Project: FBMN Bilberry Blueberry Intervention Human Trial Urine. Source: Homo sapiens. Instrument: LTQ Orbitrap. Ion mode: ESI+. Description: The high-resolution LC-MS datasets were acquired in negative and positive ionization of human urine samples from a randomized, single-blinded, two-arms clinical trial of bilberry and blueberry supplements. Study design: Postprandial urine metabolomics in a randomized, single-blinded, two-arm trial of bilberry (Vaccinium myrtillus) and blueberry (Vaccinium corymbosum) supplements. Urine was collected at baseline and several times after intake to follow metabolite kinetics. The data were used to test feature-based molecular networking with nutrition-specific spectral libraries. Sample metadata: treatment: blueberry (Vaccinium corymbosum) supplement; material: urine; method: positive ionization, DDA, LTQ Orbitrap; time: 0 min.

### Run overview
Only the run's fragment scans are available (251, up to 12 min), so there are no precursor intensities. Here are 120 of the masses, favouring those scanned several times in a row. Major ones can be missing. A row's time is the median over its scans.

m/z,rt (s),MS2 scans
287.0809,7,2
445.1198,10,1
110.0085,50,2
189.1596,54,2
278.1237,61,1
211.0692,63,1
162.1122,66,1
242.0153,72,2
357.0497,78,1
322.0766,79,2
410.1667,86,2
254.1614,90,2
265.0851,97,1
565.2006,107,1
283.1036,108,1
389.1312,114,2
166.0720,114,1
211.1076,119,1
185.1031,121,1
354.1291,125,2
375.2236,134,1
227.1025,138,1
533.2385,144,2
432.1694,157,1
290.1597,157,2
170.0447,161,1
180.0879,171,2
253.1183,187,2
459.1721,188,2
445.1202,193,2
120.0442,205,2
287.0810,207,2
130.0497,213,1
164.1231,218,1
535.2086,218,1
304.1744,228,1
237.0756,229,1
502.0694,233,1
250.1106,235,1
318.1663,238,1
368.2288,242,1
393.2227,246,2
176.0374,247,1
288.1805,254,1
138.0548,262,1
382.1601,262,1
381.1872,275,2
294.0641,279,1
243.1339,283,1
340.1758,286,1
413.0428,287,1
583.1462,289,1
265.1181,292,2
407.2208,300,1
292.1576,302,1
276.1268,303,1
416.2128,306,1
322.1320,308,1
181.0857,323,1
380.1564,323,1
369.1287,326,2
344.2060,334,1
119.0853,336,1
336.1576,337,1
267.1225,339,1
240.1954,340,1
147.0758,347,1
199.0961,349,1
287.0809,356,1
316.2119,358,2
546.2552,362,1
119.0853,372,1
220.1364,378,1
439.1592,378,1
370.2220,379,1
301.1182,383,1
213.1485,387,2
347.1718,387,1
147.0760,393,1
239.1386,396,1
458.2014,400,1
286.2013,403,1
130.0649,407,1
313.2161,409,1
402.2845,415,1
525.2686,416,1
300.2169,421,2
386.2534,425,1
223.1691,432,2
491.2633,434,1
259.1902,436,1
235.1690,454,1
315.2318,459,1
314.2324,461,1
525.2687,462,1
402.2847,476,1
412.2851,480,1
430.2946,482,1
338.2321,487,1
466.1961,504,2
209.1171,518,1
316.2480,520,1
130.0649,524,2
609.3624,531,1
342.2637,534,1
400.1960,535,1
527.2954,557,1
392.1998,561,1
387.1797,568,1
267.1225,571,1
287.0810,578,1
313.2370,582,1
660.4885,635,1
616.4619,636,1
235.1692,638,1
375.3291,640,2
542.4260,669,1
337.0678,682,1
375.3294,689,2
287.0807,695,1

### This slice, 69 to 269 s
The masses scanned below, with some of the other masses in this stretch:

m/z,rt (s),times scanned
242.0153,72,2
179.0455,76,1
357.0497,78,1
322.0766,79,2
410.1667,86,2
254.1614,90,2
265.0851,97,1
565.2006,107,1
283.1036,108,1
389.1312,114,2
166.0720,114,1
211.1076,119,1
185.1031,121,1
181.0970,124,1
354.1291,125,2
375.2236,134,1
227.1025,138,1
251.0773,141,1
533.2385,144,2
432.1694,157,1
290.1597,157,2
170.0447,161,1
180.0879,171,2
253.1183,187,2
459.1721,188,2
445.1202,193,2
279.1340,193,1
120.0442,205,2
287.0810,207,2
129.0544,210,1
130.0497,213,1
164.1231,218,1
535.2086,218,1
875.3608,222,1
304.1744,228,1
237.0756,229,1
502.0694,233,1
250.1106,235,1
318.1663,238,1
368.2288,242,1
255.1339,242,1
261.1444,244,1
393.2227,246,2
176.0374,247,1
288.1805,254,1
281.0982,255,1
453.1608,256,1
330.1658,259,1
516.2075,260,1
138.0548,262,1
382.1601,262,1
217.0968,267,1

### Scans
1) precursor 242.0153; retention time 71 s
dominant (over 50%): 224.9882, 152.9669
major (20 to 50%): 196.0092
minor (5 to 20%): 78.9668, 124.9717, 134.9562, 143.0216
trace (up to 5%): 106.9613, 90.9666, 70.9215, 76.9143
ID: Formula only (level 4): C6H11NO5S2, [M+H]+.
Assigned peaks:
78.9668 CH3S2+
106.9613 C2H3OS2+
124.9717 C2H5O2S2+
134.9562 C3H3O2S2+
152.9669 C3H5O3S2+ loss of C3H7NO2
196.0092 C5H10NO3S2+ loss of CH2O2
224.9882 C6H9O5S2+ loss of NH3

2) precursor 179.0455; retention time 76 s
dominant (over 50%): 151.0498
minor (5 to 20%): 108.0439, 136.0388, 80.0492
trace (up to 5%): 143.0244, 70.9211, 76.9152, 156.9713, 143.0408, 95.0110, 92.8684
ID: Composition C8H7N2O3+; not identified further.
Assigned peaks:
80.0492 C5H6N+ loss of C3HNO3
108.0439 C6H6NO+ loss of C2HNO2
136.0388 C7H6NO2+ loss of HNCO
151.0498 C7H7N2O2+ loss of CO
Ranked candidates:
4-(2,4-dioxo-1H-pyrimidin-5-yl)but-3-enoic acid, O=C(O)CC=Cc1c[nH]c(=O)[nH]c1=O as [M+H-H2O]+ (15%)
3-(2,4-dioxo-1H-pyrimidin-5-yl)-2-methylprop-2-enoic acid, CC(=Cc1c[nH]c(=O)[nH]c1=O)C(=O)O as [M+H-H2O]+ (4%)
5-(2-furanylmethylidene)imidazolidine-2,4-dione, O=C1NC(=O)C(=Cc2ccco2)N1 as [M+H]+ (3%)
not listed (78%)

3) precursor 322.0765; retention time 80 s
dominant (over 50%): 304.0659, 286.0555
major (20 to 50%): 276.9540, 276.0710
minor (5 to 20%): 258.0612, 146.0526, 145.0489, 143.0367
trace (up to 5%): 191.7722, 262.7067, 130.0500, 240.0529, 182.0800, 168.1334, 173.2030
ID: C11H16NO10+; most likely C11H15NO10 as [M+H]+. No structure assigned. Class: Carboxylic acids and derivatives.
Assigned peaks:
145.0489 C6H9O4+
258.0612 C10H12NO7+ loss of CH2O2 + H2O
276.0710 C10H14NO8+ loss of CH2O2
286.0555 C11H12NO8+ loss of 2 H2O
304.0659 C11H14NO9+ loss of H2O

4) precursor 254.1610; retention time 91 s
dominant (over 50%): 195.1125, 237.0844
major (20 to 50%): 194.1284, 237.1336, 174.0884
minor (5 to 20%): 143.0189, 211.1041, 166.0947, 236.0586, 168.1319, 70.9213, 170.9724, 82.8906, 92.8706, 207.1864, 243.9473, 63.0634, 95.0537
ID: Tentatively Verpacamide A, NC(N)=NCCCC1NC(=O)C2CCCN2C1=O or a related isomer (C11H19N5O2, [M+H]+). This scan alone may not settle the call.
Assigned peaks:
194.1284 C10H16N3O+ loss of CH4N2O
195.1125 C10H15N2O2+ loss of CH5N3
237.1336 C11H17N4O2+ loss of NH3

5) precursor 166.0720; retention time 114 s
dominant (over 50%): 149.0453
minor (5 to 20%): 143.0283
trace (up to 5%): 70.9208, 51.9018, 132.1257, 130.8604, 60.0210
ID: C6H8N5O+; most likely C6H7N5O as [M+H]+. No structure assigned.
Assigned peaks:
149.0453 C6H5N4O+ loss of NH3
Ranked candidates for C6H7N5O [M+H]+:
9-Methylguanine, Cn1cnc2c(O)nc(N)nc21 (14%)
1-Methylguanine, Cn1c(N)nc2nc[nH]c2c1=O (4%)
O6-MeG, COc1nc(N)nc2nc[nH]c12 (3%)
not listed (79%)

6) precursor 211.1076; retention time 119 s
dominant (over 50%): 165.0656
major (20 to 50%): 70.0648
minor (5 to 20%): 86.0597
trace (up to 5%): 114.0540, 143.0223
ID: C10H15N2O3+; most likely C10H14N2O3 as [M+H]+. No structure assigned.
Assigned peaks:
70.0648 C4H8N+
86.0597 C4H8NO+
165.0656 C8H9N2O2+ loss of C2H6O
Ranked candidates for C10H14N2O3 [M+H]+:
Cyclic-Pro-hyp, O=C1C2CC(O)CN2C(=O)C2CCCN12 (37%)
C=CCC1C(=O)N2CCCC2C(=O)N1O (5%)
not listed (58%)

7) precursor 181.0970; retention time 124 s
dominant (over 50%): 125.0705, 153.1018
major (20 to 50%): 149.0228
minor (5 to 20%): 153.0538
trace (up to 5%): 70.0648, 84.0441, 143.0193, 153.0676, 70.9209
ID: Composition C9H13N2O2+; not identified further.
Assigned peaks:
70.0648 C4H8N+
125.0705 C6H9N2O+ loss of C3H4O
153.1018 C8H13N2O+ loss of CO

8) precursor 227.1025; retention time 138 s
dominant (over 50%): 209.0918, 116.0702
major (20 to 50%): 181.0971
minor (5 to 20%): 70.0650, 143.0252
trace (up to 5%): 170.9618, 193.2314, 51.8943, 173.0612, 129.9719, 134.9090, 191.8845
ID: C10H15N2O4+; most likely C10H14N2O4 as [M+H]+. No structure assigned.
Assigned peaks:
70.0650 C4H8N+
116.0702 C5H10NO2+
181.0971 C9H13N2O2+ loss of CH2O2
209.0918 C10H13N2O3+ loss of H2O

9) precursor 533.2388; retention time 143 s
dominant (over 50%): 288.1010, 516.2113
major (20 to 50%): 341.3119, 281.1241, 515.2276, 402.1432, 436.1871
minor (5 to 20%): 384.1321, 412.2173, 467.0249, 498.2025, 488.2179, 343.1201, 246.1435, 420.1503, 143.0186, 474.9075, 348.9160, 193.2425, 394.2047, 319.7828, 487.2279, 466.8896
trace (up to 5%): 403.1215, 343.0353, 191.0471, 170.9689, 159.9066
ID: C21H37N6O8S+; most likely C21H36N6O8S as [M+H]+. No structure assigned.
Assigned peaks:
246.1435 C10H20N3O4+
281.1241 C12H17N4O4+
343.1201 C16H23O6S+
384.1321 C15H22N5O5S+
402.1432 C15H24N5O6S+
412.2173 C18H30N5O6+
488.2179 C20H34N5O7S+ loss of CH3NO
515.2276 C21H35N6O7S+ loss of H2O
516.2113 C21H34N5O8S+ loss of NH3

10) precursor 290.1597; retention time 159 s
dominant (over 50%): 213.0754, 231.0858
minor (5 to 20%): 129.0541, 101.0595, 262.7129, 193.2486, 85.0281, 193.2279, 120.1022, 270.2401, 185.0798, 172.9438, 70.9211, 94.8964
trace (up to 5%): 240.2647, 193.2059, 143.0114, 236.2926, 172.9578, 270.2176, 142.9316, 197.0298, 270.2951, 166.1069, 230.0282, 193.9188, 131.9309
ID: Composition C13H24NO6+; not identified further.
Assigned peaks:
85.0281 C4H5O2+
101.0595 C5H9O2+
120.1022 C5H14NO2+
129.0541 C6H9O3+
185.0798 C9H13O4+
213.0754 C10H13O5+
231.0858 C10H15O6+ loss of C3H9N

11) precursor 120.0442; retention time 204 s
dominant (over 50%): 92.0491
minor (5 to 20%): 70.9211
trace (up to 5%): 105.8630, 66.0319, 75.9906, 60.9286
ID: C7H6NO+; most likely C7H5NO as [M+H]+. No structure assigned.
Assigned peaks:
92.0491 C6H6N+ loss of CO

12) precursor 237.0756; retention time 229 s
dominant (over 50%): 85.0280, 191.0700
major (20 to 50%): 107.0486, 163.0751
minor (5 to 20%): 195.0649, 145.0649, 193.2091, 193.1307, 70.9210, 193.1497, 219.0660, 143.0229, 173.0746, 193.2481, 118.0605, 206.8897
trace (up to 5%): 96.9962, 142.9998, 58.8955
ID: C12H13O5+; most likely C12H12O5 as [M+H]+. No structure assigned.
Assigned peaks:
85.0280 C4H5O2+
107.0486 C7H7O+
145.0649 C10H9O+ loss of C2H4O4
163.0751 C10H11O2+ loss of C2H2O3
191.0700 C11H11O3+ loss of CH2O2
195.0649 C10H11O4+ loss of C2H2O
Ranked candidates for C12H12O5 [M+H]+:
Radicinin, CC=Cc1cc2c(c(=O)o1)C(=O)C(O)C(C)O2 (27%)
BSM3, CC1(O)CC(=O)c2c(CC(=O)O)cccc2O1 (5%)
not listed (68%)

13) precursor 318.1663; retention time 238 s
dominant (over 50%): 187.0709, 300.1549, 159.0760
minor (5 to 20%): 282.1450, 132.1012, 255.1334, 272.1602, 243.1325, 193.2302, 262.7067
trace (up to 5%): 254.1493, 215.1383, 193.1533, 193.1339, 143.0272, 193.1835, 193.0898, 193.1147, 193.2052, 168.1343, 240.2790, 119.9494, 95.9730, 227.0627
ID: C13H24N3O6+; most likely C13H23N3O6 as [M+H]+. No structure assigned.
Assigned peaks:
132.1012 C6H14NO2+
159.0760 C6H11N2O3+
187.0709 C7H11N2O4+
193.1339 C11H17N2O+
193.1533 C8H21N2O3+
215.1383 C10H19N2O3+
243.1325 C11H19N2O4+ loss of C2H5NO2
254.1493 C12H20N3O3+ loss of CH2O2 + H2O
255.1334 C12H19N2O4+ loss of CH5NO2
272.1602 C12H22N3O4+ loss of CH2O2
282.1450 C13H20N3O4+ loss of 2 H2O
300.1549 C13H22N3O5+ loss of H2O

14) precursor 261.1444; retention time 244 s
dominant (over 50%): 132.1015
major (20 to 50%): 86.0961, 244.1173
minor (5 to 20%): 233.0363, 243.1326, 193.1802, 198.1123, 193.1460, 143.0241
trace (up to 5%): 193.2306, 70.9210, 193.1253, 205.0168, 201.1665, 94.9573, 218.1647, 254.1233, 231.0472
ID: Tentatively 2-[[(4S)-4-amino-4-carboxybutanoyl]amino]hexanoic acid, CCCCC(NC(=O)CCC(N)C(=O)O)C(=O)O or a related isomer (C11H20N2O5, [M+H]+). Class: Carboxylic acids and derivatives.
Assigned peaks:
86.0961 C5H12N+
132.1015 C6H14NO2+
198.1123 C10H16NO3+ loss of CH5NO2
243.1326 C11H19N2O4+ loss of H2O
244.1173 C11H18NO5+ loss of NH3

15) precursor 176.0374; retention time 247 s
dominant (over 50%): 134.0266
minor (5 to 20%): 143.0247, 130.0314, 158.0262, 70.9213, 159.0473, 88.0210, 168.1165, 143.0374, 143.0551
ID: [M+H]+ of C6H9NO3S, probably CC(=O)N1CSCC1C(=O)O.
Assigned peaks:
88.0210 C3H6NS+ loss of C3H4O3
130.0314 C5H8NOS+ loss of CH2O2
134.0266 C4H8NO2S+ loss of C2H2O
158.0262 C6H8NO2S+ loss of H2O
Ranked candidates for C6H9NO3S [M+H]+:
CC(=O)N1CSCC1C(=O)O (82%)
N-Acetyl-thiaproline, CC(=O)N1CCSC1C(=O)O (4%)
not listed (14%)

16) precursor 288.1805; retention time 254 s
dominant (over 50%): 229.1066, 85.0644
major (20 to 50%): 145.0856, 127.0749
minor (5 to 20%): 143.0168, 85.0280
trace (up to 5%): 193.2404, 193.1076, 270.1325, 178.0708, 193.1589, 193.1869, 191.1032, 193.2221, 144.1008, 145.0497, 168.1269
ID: Composition C14H26NO5+; not identified further.
Assigned peaks:
85.0280 C4H5O2+
85.0644 C5H9O+
127.0749 C7H11O2+
145.0856 C7H13O3+
193.1076 C8H17O5+ loss of C6H9N
229.1066 C11H17O5+ loss of C3H9N

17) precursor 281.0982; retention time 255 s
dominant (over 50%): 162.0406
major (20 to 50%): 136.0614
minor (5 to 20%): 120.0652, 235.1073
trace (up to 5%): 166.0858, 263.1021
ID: [M+H]+ of C10H12N6O4; best candidate, uncertain: 3-hydroxy-2-(7H-purin-6-ylcarbamoylamino)butanoic acid, CC(O)C(NC(=O)Nc1ncnc2nc[nH]c12)C(=O)O.
Assigned peaks:
120.0652 C4H10NO3+
136.0614 C5H6N5+
162.0406 C6H4N5O+
Ranked candidates for C10H12N6O4 [M+H]+:
3-hydroxy-2-(7H-purin-6-ylcarbamoylamino)butanoic acid, CC(O)C(NC(=O)Nc1ncnc2nc[nH]c12)C(=O)O (64%)
not listed (36%)

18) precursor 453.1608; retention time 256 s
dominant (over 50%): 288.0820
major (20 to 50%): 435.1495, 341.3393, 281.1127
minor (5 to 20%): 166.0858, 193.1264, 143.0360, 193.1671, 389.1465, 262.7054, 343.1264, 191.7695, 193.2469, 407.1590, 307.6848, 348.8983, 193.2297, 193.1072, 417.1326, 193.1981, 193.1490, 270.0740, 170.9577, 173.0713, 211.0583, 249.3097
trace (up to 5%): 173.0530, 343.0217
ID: Best ion formula, uncertain: C19H25N4O9+.
Assigned peaks:
143.0360 C9H5NO+•
166.0858 C9H12NO2+
173.0713 C10H9N2O+
281.1127 C13H17N2O5+
288.0820 C10H14N3O7+
343.1264 C15H21NO8+•
435.1495 C19H23N4O8+ loss of H2O

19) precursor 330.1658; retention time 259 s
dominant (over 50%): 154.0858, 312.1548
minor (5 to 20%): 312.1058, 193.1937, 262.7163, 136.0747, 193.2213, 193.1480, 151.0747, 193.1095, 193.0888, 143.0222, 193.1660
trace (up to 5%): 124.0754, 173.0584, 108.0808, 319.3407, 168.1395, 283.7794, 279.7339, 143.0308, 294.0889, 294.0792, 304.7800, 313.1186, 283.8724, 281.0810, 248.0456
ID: Best ion formula, uncertain: C14H24N3O6+.
Assigned peaks:
108.0808 C7H10N+
124.0754 C7H10NO+
136.0747 C8H10NO+
151.0747 C9H11O2+
154.0858 C8H12NO2+
173.0584 C11H9O2+
312.1548 C14H22N3O5+ loss of H2O

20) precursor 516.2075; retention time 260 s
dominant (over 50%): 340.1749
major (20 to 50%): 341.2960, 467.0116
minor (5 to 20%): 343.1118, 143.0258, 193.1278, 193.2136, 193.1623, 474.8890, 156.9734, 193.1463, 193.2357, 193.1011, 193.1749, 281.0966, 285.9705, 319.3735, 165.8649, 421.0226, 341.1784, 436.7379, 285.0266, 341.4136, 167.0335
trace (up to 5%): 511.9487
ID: Best ion formula, uncertain: C23H34NO12+. Some main peaks are unassigned, so the spectrum may be mixed.

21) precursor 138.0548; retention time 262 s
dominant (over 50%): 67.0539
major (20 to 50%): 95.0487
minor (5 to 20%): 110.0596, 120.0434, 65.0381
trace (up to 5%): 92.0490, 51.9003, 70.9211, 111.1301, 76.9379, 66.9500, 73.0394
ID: Composition C7H8NO2+; not identified further.
Assigned peaks:
65.0381 C5H5+ loss of C2H3NO2
67.0539 C5H7+ loss of C2HNO2
92.0490 C6H6N+ loss of CH2O2
95.0487 C6H7O+ loss of HNCO
110.0596 C6H8NO+ loss of CO
120.0434 C7H6NO+ loss of H2O

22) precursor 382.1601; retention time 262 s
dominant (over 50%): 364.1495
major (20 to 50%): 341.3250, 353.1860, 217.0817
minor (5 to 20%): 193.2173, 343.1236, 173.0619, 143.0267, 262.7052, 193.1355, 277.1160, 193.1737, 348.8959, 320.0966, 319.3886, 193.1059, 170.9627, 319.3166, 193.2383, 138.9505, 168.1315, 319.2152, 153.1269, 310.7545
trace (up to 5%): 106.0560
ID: Mass differences fit H2O to 364.1495.

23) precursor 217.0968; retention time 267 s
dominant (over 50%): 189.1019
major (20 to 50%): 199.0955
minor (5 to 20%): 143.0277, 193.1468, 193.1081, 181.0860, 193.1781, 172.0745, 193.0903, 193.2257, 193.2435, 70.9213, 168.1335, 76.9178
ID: C12H13N2O2+; most likely C12H12N2O2 as [M+H]+. No structure assigned.
Assigned peaks:
172.0745 C11H10NO+ loss of CH3NO
189.1019 C11H13N2O+ loss of CO

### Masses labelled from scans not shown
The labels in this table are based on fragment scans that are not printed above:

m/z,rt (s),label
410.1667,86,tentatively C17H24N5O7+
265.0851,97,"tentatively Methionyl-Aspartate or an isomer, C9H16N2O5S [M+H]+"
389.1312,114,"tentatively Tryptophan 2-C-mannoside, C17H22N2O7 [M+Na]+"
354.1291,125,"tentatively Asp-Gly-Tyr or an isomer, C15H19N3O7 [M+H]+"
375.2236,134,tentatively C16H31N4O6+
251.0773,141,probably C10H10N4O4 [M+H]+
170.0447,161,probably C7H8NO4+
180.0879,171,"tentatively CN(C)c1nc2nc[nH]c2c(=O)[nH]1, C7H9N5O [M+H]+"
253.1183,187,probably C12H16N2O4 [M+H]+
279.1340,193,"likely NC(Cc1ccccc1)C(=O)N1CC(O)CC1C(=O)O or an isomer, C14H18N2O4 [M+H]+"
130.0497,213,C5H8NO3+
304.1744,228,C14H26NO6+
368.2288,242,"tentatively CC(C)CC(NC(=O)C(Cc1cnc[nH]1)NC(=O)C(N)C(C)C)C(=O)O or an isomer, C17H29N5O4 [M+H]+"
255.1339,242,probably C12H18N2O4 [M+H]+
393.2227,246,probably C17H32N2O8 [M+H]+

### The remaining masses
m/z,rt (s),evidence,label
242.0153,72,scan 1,probably C6H11NO5S2 [M+H]+
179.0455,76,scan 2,C8H7N2O3+
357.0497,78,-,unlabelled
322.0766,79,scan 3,probably C11H15NO10 [M+H]+
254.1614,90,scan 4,"tentatively Verpacamide A or an isomer, C11H19N5O2 [M+H]+"
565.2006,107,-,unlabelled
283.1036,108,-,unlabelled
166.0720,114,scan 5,probably C6H7N5O [M+H]+
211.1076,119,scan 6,probably C10H14N2O3 [M+H]+
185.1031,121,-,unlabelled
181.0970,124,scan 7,C9H13N2O2+
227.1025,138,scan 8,probably C10H14N2O4 [M+H]+
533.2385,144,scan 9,probably C21H36N6O8S [M+H]+
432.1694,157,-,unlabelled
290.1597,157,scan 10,C13H24NO6+
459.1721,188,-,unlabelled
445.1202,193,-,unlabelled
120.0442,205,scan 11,probably C7H5NO [M+H]+
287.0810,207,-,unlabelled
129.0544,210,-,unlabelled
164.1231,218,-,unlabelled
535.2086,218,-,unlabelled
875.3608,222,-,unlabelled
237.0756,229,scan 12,probably C12H12O5 [M+H]+
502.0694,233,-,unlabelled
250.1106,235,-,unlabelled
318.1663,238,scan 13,probably C13H23N3O6 [M+H]+
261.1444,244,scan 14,"tentatively 2-[[(4S)-4-amino-4-carboxybutanoyl]amino]hexanoic acid or an isomer, C11H20N2O5 [M+H]+"
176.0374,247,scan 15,"likely CC(=O)N1CSCC1C(=O)O, C6H9NO3S [M+H]+"
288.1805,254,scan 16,C14H26NO5+
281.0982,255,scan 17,"tentatively 3-hydroxy-2-(7H-purin-6-ylcarbamoylamino)butanoic acid, C10H12N6O4 [M+H]+"
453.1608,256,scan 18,tentatively C19H25N4O9+
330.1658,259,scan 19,tentatively C14H24N3O6+
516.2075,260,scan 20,tentatively C23H34NO12+ (the spectrum may be mixed)
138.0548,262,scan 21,C7H8NO2+
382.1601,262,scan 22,unlabelled
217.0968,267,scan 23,probably C12H12N2O2 [M+H]+